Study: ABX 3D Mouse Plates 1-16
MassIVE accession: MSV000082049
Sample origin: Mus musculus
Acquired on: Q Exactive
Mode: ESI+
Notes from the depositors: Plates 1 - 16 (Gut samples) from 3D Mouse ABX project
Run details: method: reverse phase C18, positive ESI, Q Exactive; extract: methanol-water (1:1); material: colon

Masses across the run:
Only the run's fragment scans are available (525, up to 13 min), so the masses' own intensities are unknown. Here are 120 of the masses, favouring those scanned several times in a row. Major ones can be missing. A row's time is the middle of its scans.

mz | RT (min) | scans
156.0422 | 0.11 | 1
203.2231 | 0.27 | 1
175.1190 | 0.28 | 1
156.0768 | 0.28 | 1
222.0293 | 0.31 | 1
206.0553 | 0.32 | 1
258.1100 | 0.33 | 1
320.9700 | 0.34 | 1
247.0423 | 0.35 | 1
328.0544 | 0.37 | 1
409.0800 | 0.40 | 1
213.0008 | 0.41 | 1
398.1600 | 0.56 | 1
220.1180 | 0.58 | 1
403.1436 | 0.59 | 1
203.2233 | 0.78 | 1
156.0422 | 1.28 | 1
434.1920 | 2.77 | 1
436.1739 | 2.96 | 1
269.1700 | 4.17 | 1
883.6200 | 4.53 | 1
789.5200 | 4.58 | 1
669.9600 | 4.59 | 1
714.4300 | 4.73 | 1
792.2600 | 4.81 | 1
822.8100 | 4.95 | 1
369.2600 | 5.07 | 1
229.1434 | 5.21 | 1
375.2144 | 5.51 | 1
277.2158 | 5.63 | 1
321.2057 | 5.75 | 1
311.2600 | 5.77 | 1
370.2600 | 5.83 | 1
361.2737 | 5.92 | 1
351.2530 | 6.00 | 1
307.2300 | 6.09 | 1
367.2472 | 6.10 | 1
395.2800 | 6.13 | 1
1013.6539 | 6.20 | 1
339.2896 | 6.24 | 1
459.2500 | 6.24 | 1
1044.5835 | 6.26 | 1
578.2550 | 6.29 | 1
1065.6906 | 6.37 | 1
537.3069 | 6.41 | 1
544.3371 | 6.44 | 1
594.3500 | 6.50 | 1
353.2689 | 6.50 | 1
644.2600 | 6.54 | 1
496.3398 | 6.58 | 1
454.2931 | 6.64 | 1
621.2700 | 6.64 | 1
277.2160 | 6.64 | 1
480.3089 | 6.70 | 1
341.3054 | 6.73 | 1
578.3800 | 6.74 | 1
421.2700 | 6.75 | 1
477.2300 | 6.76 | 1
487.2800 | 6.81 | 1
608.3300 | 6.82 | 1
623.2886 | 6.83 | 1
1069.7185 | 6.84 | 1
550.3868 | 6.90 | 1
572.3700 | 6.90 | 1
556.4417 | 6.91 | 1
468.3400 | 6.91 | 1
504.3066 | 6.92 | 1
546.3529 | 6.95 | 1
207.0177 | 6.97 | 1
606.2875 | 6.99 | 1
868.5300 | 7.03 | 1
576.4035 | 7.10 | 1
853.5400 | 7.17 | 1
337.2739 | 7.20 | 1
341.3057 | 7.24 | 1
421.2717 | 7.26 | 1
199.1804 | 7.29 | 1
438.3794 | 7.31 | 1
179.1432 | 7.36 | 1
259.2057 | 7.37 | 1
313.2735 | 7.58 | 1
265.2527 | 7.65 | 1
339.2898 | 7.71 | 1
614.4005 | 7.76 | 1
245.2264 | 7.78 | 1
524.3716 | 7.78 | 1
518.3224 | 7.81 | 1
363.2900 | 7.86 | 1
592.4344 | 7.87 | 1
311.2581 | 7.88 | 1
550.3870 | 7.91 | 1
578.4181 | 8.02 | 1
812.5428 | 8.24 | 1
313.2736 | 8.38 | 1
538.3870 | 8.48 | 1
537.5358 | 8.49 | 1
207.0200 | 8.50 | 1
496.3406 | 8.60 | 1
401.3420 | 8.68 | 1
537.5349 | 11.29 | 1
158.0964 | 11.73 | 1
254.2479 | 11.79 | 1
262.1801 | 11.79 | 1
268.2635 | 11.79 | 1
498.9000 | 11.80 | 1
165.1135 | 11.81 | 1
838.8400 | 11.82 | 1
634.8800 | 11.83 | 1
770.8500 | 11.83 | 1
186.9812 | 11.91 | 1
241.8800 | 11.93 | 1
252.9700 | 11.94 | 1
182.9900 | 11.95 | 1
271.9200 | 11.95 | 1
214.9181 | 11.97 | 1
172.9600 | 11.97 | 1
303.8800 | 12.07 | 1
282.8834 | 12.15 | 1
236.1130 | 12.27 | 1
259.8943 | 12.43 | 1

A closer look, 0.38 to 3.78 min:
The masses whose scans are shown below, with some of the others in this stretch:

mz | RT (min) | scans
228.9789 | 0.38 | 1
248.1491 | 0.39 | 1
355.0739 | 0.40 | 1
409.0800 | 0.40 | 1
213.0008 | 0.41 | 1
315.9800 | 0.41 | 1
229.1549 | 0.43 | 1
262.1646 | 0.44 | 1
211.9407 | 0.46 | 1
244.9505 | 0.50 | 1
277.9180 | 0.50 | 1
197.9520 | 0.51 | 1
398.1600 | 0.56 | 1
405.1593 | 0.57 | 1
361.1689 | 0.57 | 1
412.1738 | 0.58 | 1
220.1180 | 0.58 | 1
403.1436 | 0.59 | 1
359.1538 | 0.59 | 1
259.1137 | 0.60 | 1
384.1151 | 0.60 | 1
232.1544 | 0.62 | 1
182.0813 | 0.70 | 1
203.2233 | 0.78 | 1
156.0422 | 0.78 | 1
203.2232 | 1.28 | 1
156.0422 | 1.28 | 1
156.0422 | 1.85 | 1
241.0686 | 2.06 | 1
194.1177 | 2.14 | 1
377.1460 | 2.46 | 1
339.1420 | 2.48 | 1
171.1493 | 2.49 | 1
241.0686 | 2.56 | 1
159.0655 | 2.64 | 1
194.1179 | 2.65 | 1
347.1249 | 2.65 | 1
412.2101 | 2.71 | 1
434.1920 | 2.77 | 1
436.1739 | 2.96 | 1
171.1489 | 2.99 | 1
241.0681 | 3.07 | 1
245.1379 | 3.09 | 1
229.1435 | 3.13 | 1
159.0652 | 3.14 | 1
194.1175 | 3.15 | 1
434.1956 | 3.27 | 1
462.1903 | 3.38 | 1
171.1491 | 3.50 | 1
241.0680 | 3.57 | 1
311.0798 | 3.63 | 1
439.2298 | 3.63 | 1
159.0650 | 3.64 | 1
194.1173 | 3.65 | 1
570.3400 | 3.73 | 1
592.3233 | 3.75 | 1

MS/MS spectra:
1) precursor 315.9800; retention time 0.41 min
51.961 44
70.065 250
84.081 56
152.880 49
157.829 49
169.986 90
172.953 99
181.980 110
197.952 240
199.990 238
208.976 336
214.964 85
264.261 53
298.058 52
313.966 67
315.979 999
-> Likely inorganic or metal-containing ion.

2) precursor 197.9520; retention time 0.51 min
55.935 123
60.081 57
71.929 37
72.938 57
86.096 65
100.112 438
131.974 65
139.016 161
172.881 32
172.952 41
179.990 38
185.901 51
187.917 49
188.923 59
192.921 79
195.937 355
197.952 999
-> Unknown.

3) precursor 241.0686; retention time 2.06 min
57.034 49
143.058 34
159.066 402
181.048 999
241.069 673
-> [M+Na]+ of C9H14O6, probably triacetin, CC(=O)OCC(COC(C)=O)OC(C)=O. Likely class: Glycerolipids.
Assigned peaks: 57.034 C3H5O+ loss of C6H9NaO5; 159.066 C7H11O4+ loss of C2H3NaO2; 181.048 C7H10NaO4+ loss of C2H4O2; 241.069 C9H14NaO6+ precursor
Chance of each structure for C9H14O6 [M+Na]+: triacetin, CC(=O)OCC(COC(C)=O)OC(C)=O 78%; other 22%

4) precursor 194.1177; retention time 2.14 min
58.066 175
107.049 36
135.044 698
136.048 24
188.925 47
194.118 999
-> Tentatively (4-carboxyphenyl)methyl-trimethylazanium, C[N+](C)(C)Cc1ccc(C(=O)O)cc1 (C11H16NO2, [M]+).
Assigned peaks: 58.066 C3H8N+ loss of C8H8O2; 107.049 C7H7O+ loss of C4H9NO; 135.044 C8H7O2+ loss of C3H9N; 194.118 C11H16NO2+ precursor
Chance of each structure for C11H16NO2 [M]+: (4-carboxyphenyl)methyl-trimethylazanium, C[N+](C)(C)Cc1ccc(C(=O)O)cc1 58%; (3-carboxyphenyl)methyl-trimethylazanium, C[N+](C)(C)Cc1cccc(C(=O)O)c1 6%; other 36%

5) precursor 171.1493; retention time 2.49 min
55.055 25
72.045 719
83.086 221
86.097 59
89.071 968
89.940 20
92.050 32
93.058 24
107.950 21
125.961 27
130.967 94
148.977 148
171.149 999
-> C9H19N2O+; most likely C9H18N2O as [M+H]+. No structure assigned.
Assigned peaks: 72.045 C3H6NO+ loss of C6H13N; 83.086 C6H11+ loss of C3H8N2O; 86.097 C5H12N+ loss of C4H7NO; 89.071 C3H9N2O+ loss of C6H10; 171.149 C9H19N2O+ precursor
Chance of each structure for C9H18N2O [M+H]+: 3-Cyclohexyl-1,1-dimethylurea, CN(C)C(=O)NC1CCCCC1 28%; other 72%

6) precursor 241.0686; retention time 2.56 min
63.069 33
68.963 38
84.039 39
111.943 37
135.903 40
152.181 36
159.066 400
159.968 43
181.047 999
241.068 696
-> Tentatively triacetin, CC(=O)OCC(COC(C)=O)OC(C)=O (C9H14O6, [M+Na]+).
Assigned peaks: 159.066 C7H11O4+ loss of C2H3NaO2; 181.047 C7H10NaO4+ loss of C2H4O2; 241.068 C9H14NaO6+ precursor
Chance of each structure for C9H14O6 [M+Na]+: triacetin, CC(=O)OCC(COC(C)=O)OC(C)=O 55%; dimethyl 3-acetyloxypentanedioate, COC(=O)CC(CC(=O)OC)OC(C)=O 4%; other 41%

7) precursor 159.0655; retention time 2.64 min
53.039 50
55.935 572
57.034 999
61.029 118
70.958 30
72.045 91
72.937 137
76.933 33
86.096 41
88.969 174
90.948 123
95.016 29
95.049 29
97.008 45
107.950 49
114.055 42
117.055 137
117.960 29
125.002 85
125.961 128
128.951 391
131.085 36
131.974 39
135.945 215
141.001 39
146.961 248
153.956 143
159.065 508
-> Ion formula probably C7H11O4+.

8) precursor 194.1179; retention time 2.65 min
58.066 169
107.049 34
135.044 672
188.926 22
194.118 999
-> Tentatively (4-carboxyphenyl)methyl-trimethylazanium, C[N+](C)(C)Cc1ccc(C(=O)O)cc1 (C11H16NO2, [M]+).
Assigned peaks: 58.066 C3H8N+ loss of C8H8O2; 107.049 C7H7O+ loss of C4H9NO; 135.044 C8H7O2+ loss of C3H9N; 194.118 C11H16NO2+ precursor
Chance of each structure for C11H16NO2 [M]+: (4-carboxyphenyl)methyl-trimethylazanium, C[N+](C)(C)Cc1ccc(C(=O)O)cc1 58%; (3-carboxyphenyl)methyl-trimethylazanium, C[N+](C)(C)Cc1cccc(C(=O)O)c1 6%; other 36%

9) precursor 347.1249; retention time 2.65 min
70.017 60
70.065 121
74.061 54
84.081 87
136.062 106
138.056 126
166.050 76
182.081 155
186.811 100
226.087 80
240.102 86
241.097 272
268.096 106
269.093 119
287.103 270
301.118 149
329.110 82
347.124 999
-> Ion formula probably C17H19N2O6+.
Assigned peaks: 70.065 C4H8N+; 74.061 C3H8NO+; 84.081 C5H10N+; 138.056 C7H8NO2+; 166.050 C8H8NO3+ loss of C9H11NO3; 182.081 C9H12NO3+ loss of C8H7NO3; 226.087 C14H12NO2+ loss of C3H7NO4; 240.102 C15H14NO2+ loss of C2H5NO4; 241.097 C14H13N2O2+ loss of C3H6O4; 269.093 C15H13N2O3+ loss of C2H6O3; 287.103 C15H15N2O4+ loss of C2H4O2; 301.118 C16H17N2O4+ loss of CH2O2; 347.124 C17H19N2O6+ precursor
Chance of each structure for C17H18N2O6 [M+H]+: O=Cc1cc(CCC(=O)O)c(Cc2[nH]c(C=O)cc2CCC(=O)O)[nH]1 13%; other 87%

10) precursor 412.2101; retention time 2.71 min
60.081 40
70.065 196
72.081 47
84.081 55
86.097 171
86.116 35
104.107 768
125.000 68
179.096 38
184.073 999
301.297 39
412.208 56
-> A weak lead: LPC 9:1;O, C17H34NO8P, [M+H]+.
Assigned peaks: 70.065 C4H8N+; 72.081 C4H10N+; 84.081 C5H10N+; 86.097 C5H12N+; 104.107 C5H14NO+; 125.000 C2H6O4P+; 184.073 C5H15NO4P+; 412.208 C17H35NO8P+ precursor

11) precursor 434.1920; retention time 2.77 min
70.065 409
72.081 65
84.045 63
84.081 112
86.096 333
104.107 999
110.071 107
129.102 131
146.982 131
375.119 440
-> Elutes with scan 10, and together they fit one molecule, C17H34NO8P, as [M+H]+ there and [M+Na]+ here. A weak lead: LPC 9:1;O, C17H34NO8P, [M+Na]+.
Assigned peaks: 70.065 C4H8N+; 72.081 C4H10N+; 84.045 C4H6NO+; 84.081 C5H10N+; 86.096 C5H12N+; 104.107 C5H14NO+; 146.982 C2H5NaO4P+; 375.119 C14H25NaO8P+ loss of C3H9N

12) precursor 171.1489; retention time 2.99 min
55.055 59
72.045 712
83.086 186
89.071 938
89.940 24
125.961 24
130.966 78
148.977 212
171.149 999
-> Tentatively 3-Cyclohexyl-1,1-dimethylurea, CN(C)C(=O)NC1CCCCC1 or a related isomer (C9H18N2O, [M+H]+).
Assigned peaks: 55.055 C4H7+ loss of C5H12N2O; 72.045 C3H6NO+ loss of C6H13N; 83.086 C6H11+ loss of C3H8N2O; 89.071 C3H9N2O+ loss of C6H10; 171.149 C9H19N2O+ precursor
Chance of each structure for C9H18N2O [M+H]+: 3-Cyclohexyl-1,1-dimethylurea, CN(C)C(=O)NC1CCCCC1 34%; other 66%

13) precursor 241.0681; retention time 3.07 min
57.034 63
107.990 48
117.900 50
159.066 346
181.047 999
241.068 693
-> [M+Na]+ of C9H14O6, probably triacetin, CC(=O)OCC(COC(C)=O)OC(C)=O. Likely class: Glycerolipids.
Assigned peaks: 57.034 C3H5O+ loss of C6H9NaO5; 159.066 C7H11O4+ loss of C2H3NaO2; 181.047 C7H10NaO4+ loss of C2H4O2; 241.068 C9H14NaO6+ precursor
Chance of each structure for C9H14O6 [M+Na]+: triacetin, CC(=O)OCC(COC(C)=O)OC(C)=O 78%; other 22%

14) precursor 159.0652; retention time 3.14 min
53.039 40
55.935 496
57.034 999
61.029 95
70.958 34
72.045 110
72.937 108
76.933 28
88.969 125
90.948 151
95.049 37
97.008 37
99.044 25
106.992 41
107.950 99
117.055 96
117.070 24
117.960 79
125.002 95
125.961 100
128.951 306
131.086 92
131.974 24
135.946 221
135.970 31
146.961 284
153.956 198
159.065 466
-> Ion formula probably C7H11O4+.

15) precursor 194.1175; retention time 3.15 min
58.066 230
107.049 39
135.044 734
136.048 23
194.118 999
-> Tentatively (4-carboxyphenyl)methyl-trimethylazanium, C[N+](C)(C)Cc1ccc(C(=O)O)cc1 (C11H16NO2, [M]+).
Assigned peaks: 58.066 C3H8N+ loss of C8H8O2; 107.049 C7H7O+ loss of C4H9NO; 135.044 C8H7O2+ loss of C3H9N; 194.118 C11H16NO2+ precursor
Chance of each structure for C11H16NO2 [M]+: (4-carboxyphenyl)methyl-trimethylazanium, C[N+](C)(C)Cc1ccc(C(=O)O)cc1 58%; (3-carboxyphenyl)methyl-trimethylazanium, C[N+](C)(C)Cc1cccc(C(=O)O)c1 6%; other 36%

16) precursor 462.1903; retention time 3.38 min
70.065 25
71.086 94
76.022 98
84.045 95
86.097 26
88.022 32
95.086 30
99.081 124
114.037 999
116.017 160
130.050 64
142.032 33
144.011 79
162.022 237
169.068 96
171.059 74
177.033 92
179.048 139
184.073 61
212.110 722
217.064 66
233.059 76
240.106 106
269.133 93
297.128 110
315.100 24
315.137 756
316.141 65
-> Ion formula probably C19H32N3O8S+.
Assigned peaks: 71.086 C5H11+; 76.022 C2H6NS+; 84.045 C4H6NO+; 99.081 C6H11O+; 114.037 C5H8NS+; 116.017 C4H6NOS+; 130.050 C5H8NO3+; 144.011 C5H6NO2S+; 162.022 C5H8NO3S+; 169.068 C9H13OS+; 171.059 C7H11N2OS+; 179.048 C5H11N2O3S+; 212.110 C11H18NOS+; 240.106 C12H18NO2S+; 269.133 C13H21N2O2S+ loss of C6H11NO6; 315.137 C14H23N2O4S+ loss of C5H9NO4

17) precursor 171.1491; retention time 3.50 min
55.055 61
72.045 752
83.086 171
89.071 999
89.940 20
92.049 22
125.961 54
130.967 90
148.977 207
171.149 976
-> C9H19N2O+; most likely C9H18N2O as [M+H]+. No structure assigned.
Assigned peaks: 55.055 C4H7+ loss of C5H12N2O; 72.045 C3H6NO+ loss of C6H13N; 83.086 C6H11+ loss of C3H8N2O; 89.071 C3H9N2O+ loss of C6H10; 171.149 C9H19N2O+ precursor
Chance of each structure for C9H18N2O [M+H]+: 3-Cyclohexyl-1,1-dimethylurea, CN(C)C(=O)NC1CCCCC1 28%; other 72%

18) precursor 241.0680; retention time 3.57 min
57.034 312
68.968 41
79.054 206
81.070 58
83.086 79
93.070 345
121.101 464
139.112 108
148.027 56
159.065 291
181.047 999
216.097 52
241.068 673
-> Tentatively triacetin, CC(=O)OCC(COC(C)=O)OC(C)=O (C9H14O6, [M+Na]+).
Assigned peaks: 57.034 C3H5O+ loss of C6H9NaO5; 79.054 C6H7+ loss of C3H7NaO6; 81.070 C6H9+ loss of C3H5NaO6; 83.086 C6H11+ loss of C3H3NaO6; 93.070 C7H9+ loss of C2H5NaO6; 159.065 C7H11O4+ loss of C2H3NaO2; 181.047 C7H10NaO4+ loss of C2H4O2; 241.068 C9H14NaO6+ precursor
Chance of each structure for C9H14O6 [M+Na]+: triacetin, CC(=O)OCC(COC(C)=O)OC(C)=O 60%; 1,1-diacetyloxypropan-2-yl acetate, CC(=O)OC(C)C(OC(C)=O)OC(C)=O 8%; [1-acetyloxy-3-(2-oxoethoxy)propyl] acetate, CC(=O)OC(CCOCC=O)OC(C)=O 5%; 3,3-diacetyloxypropyl acetate, CC(=O)OCCC(OC(C)=O)OC(C)=O 3%; other 24%

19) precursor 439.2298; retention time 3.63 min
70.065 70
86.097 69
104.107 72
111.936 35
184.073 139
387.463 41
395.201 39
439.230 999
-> Fragments with one fitting formula: 104.107 C5H14NO+, 86.097 C5H12N+, 70.065 C4H8N+.

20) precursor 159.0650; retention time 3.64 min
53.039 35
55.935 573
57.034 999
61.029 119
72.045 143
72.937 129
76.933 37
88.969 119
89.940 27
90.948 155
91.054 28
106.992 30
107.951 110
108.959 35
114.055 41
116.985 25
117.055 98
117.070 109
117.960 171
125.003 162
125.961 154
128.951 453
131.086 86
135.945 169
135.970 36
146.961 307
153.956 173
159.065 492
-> Ion formula probably C7H11O4+.

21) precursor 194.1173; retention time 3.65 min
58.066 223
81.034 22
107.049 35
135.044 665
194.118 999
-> Tentatively (4-carboxyphenyl)methyl-trimethylazanium, C[N+](C)(C)Cc1ccc(C(=O)O)cc1 (C11H16NO2, [M]+).
Assigned peaks: 58.066 C3H8N+ loss of C8H8O2; 107.049 C7H7O+ loss of C4H9NO; 135.044 C8H7O2+ loss of C3H9N; 194.118 C11H16NO2+ precursor
Chance of each structure for C11H16NO2 [M]+: (4-carboxyphenyl)methyl-trimethylazanium, C[N+](C)(C)Cc1ccc(C(=O)O)cc1 58%; (3-carboxyphenyl)methyl-trimethylazanium, C[N+](C)(C)Cc1cccc(C(=O)O)c1 6%; other 36%

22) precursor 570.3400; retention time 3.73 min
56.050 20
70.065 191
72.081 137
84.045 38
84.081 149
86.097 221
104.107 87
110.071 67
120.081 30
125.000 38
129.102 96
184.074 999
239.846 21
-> A weak lead: LPC 18:1;O3, C26H52NO10P, [M+H]+. Another ion of the same compound would help confirm this.
Assigned peaks: 70.065 C4H8N+; 72.081 C4H10N+; 84.081 C5H10N+; 86.097 C5H12N+; 104.107 C5H14NO+; 184.074 C5H15NO4P+

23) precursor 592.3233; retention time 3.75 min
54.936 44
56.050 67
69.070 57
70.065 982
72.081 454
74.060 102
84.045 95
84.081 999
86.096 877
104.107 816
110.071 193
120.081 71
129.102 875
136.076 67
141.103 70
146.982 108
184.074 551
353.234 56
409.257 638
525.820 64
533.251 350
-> Comes out with scan 22, and together they fit one molecule, C26H52NO10P, as [M+H]+ there and [M+Na]+ here. A weak lead: LPC 18:1;O3, C26H52NO10P, [M+Na]+. A better scan would help confirm this.
Assigned peaks: 56.050 C3H6N+; 69.070 C5H9+; 70.065 C4H8N+; 72.081 C4H10N+; 74.060 C3H8NO+; 84.045 C4H6NO+; 84.081 C5H10N+; 86.096 C5H12N+; 104.107 C5H14NO+; 120.081 C8H10N+; 136.076 C8H10NO+; 146.982 C2H5NaO4P+; 353.234 C20H33O5+; 409.257 C21H38NaO6+ loss of C5H14NO4P; 533.251 C23H43NaO10P+ loss of C3H9N

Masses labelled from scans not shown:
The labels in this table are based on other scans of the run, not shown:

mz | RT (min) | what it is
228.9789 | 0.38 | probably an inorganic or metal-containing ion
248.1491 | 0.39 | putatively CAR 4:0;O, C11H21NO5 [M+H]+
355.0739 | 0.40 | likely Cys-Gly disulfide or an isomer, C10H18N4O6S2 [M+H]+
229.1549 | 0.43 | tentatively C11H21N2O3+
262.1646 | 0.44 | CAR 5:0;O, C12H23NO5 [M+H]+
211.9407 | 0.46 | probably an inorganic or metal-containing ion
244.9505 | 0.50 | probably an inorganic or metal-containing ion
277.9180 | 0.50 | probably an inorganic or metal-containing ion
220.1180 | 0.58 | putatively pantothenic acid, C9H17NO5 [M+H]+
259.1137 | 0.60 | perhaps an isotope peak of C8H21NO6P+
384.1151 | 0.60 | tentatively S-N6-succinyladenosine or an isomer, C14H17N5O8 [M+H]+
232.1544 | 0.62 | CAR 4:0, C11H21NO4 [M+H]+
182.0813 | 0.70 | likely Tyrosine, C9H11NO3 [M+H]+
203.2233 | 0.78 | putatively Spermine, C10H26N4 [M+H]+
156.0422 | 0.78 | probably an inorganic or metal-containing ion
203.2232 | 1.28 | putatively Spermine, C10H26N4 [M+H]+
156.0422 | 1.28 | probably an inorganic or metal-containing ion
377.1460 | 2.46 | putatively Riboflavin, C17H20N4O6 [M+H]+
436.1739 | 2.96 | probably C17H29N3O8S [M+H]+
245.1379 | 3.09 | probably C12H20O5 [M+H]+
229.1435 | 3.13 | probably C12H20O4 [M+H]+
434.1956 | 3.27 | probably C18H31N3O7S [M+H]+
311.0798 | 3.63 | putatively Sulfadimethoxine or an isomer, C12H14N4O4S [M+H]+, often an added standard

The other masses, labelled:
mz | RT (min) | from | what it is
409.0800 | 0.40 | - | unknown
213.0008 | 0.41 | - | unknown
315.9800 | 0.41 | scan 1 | probably an inorganic or metal-containing ion
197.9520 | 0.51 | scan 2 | unknown
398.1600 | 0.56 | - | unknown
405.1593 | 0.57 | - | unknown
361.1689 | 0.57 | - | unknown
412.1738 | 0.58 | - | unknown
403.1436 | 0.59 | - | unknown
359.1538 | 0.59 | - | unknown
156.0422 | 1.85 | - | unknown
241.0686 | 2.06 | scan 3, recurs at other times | likely triacetin, C9H14O6 [M+Na]+ (perhaps background, or a peak's tail)
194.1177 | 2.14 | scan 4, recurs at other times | tentatively (4-carboxyphenyl)methyl-trimethylazanium, C11H16NO2 [M]+, usually a lab contaminant (perhaps background, or a peak's tail)
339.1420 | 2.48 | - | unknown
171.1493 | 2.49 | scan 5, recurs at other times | probably C9H18N2O [M+H]+ (perhaps background, or a peak's tail)
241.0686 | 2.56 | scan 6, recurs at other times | tentatively triacetin, C9H14O6 [M+Na]+ (perhaps background, or a peak's tail)
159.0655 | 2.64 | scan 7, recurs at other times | tentatively C7H11O4+ (perhaps background, or a peak's tail)
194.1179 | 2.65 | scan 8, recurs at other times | tentatively (4-carboxyphenyl)methyl-trimethylazanium, C11H16NO2 [M]+, usually a lab contaminant (perhaps background, or a peak's tail)
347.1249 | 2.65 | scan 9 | tentatively C17H19N2O6+
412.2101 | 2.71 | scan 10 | tentatively LPC 9:1;O, C17H34NO8P [M+H]+
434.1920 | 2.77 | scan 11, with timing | probably [M+Na]+ of the molecule that gives 412.2101 (tentatively LPC 9:1;O)
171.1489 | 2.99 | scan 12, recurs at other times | tentatively 3-Cyclohexyl-1,1-dimethylurea or an isomer, C9H18N2O [M+H]+ (perhaps background, or a peak's tail)
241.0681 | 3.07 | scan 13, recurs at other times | likely triacetin, C9H14O6 [M+Na]+ (perhaps background, or a peak's tail)
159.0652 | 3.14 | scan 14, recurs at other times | tentatively C7H11O4+ (perhaps background, or a peak's tail)
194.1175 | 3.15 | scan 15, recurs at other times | tentatively (4-carboxyphenyl)methyl-trimethylazanium, C11H16NO2 [M]+, usually a lab contaminant (perhaps background, or a peak's tail)
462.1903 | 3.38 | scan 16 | tentatively C19H32N3O8S+
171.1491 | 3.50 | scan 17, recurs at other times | probably C9H18N2O [M+H]+ (perhaps background, or a peak's tail)
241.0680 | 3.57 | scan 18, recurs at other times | tentatively triacetin, C9H14O6 [M+Na]+ (perhaps background, or a peak's tail)
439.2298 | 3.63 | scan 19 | unknown
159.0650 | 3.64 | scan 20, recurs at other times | tentatively C7H11O4+ (perhaps background, or a peak's tail)
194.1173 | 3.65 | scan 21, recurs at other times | tentatively (4-carboxyphenyl)methyl-trimethylazanium, C11H16NO2 [M]+, usually a lab contaminant (perhaps background, or a peak's tail)
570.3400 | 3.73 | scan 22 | tentatively LPC 18:1;O3, C26H52NO10P [M+H]+
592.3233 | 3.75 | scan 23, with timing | probably [M+Na]+ of the molecule that gives 570.3400 (tentatively LPC 18:1;O3)

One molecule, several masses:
- At 2.71 min, 2 masses probably come from one molecule, tentatively LPC 9:1;O (C17H34NO8P): 412.2101 [M+H]+ and 434.1920 [M+Na]+.
- At 3.73 min, 2 masses probably come from one molecule, tentatively LPC 18:1;O3 (C26H52NO10P): 570.3400 [M+H]+ and 592.3233 [M+Na]+.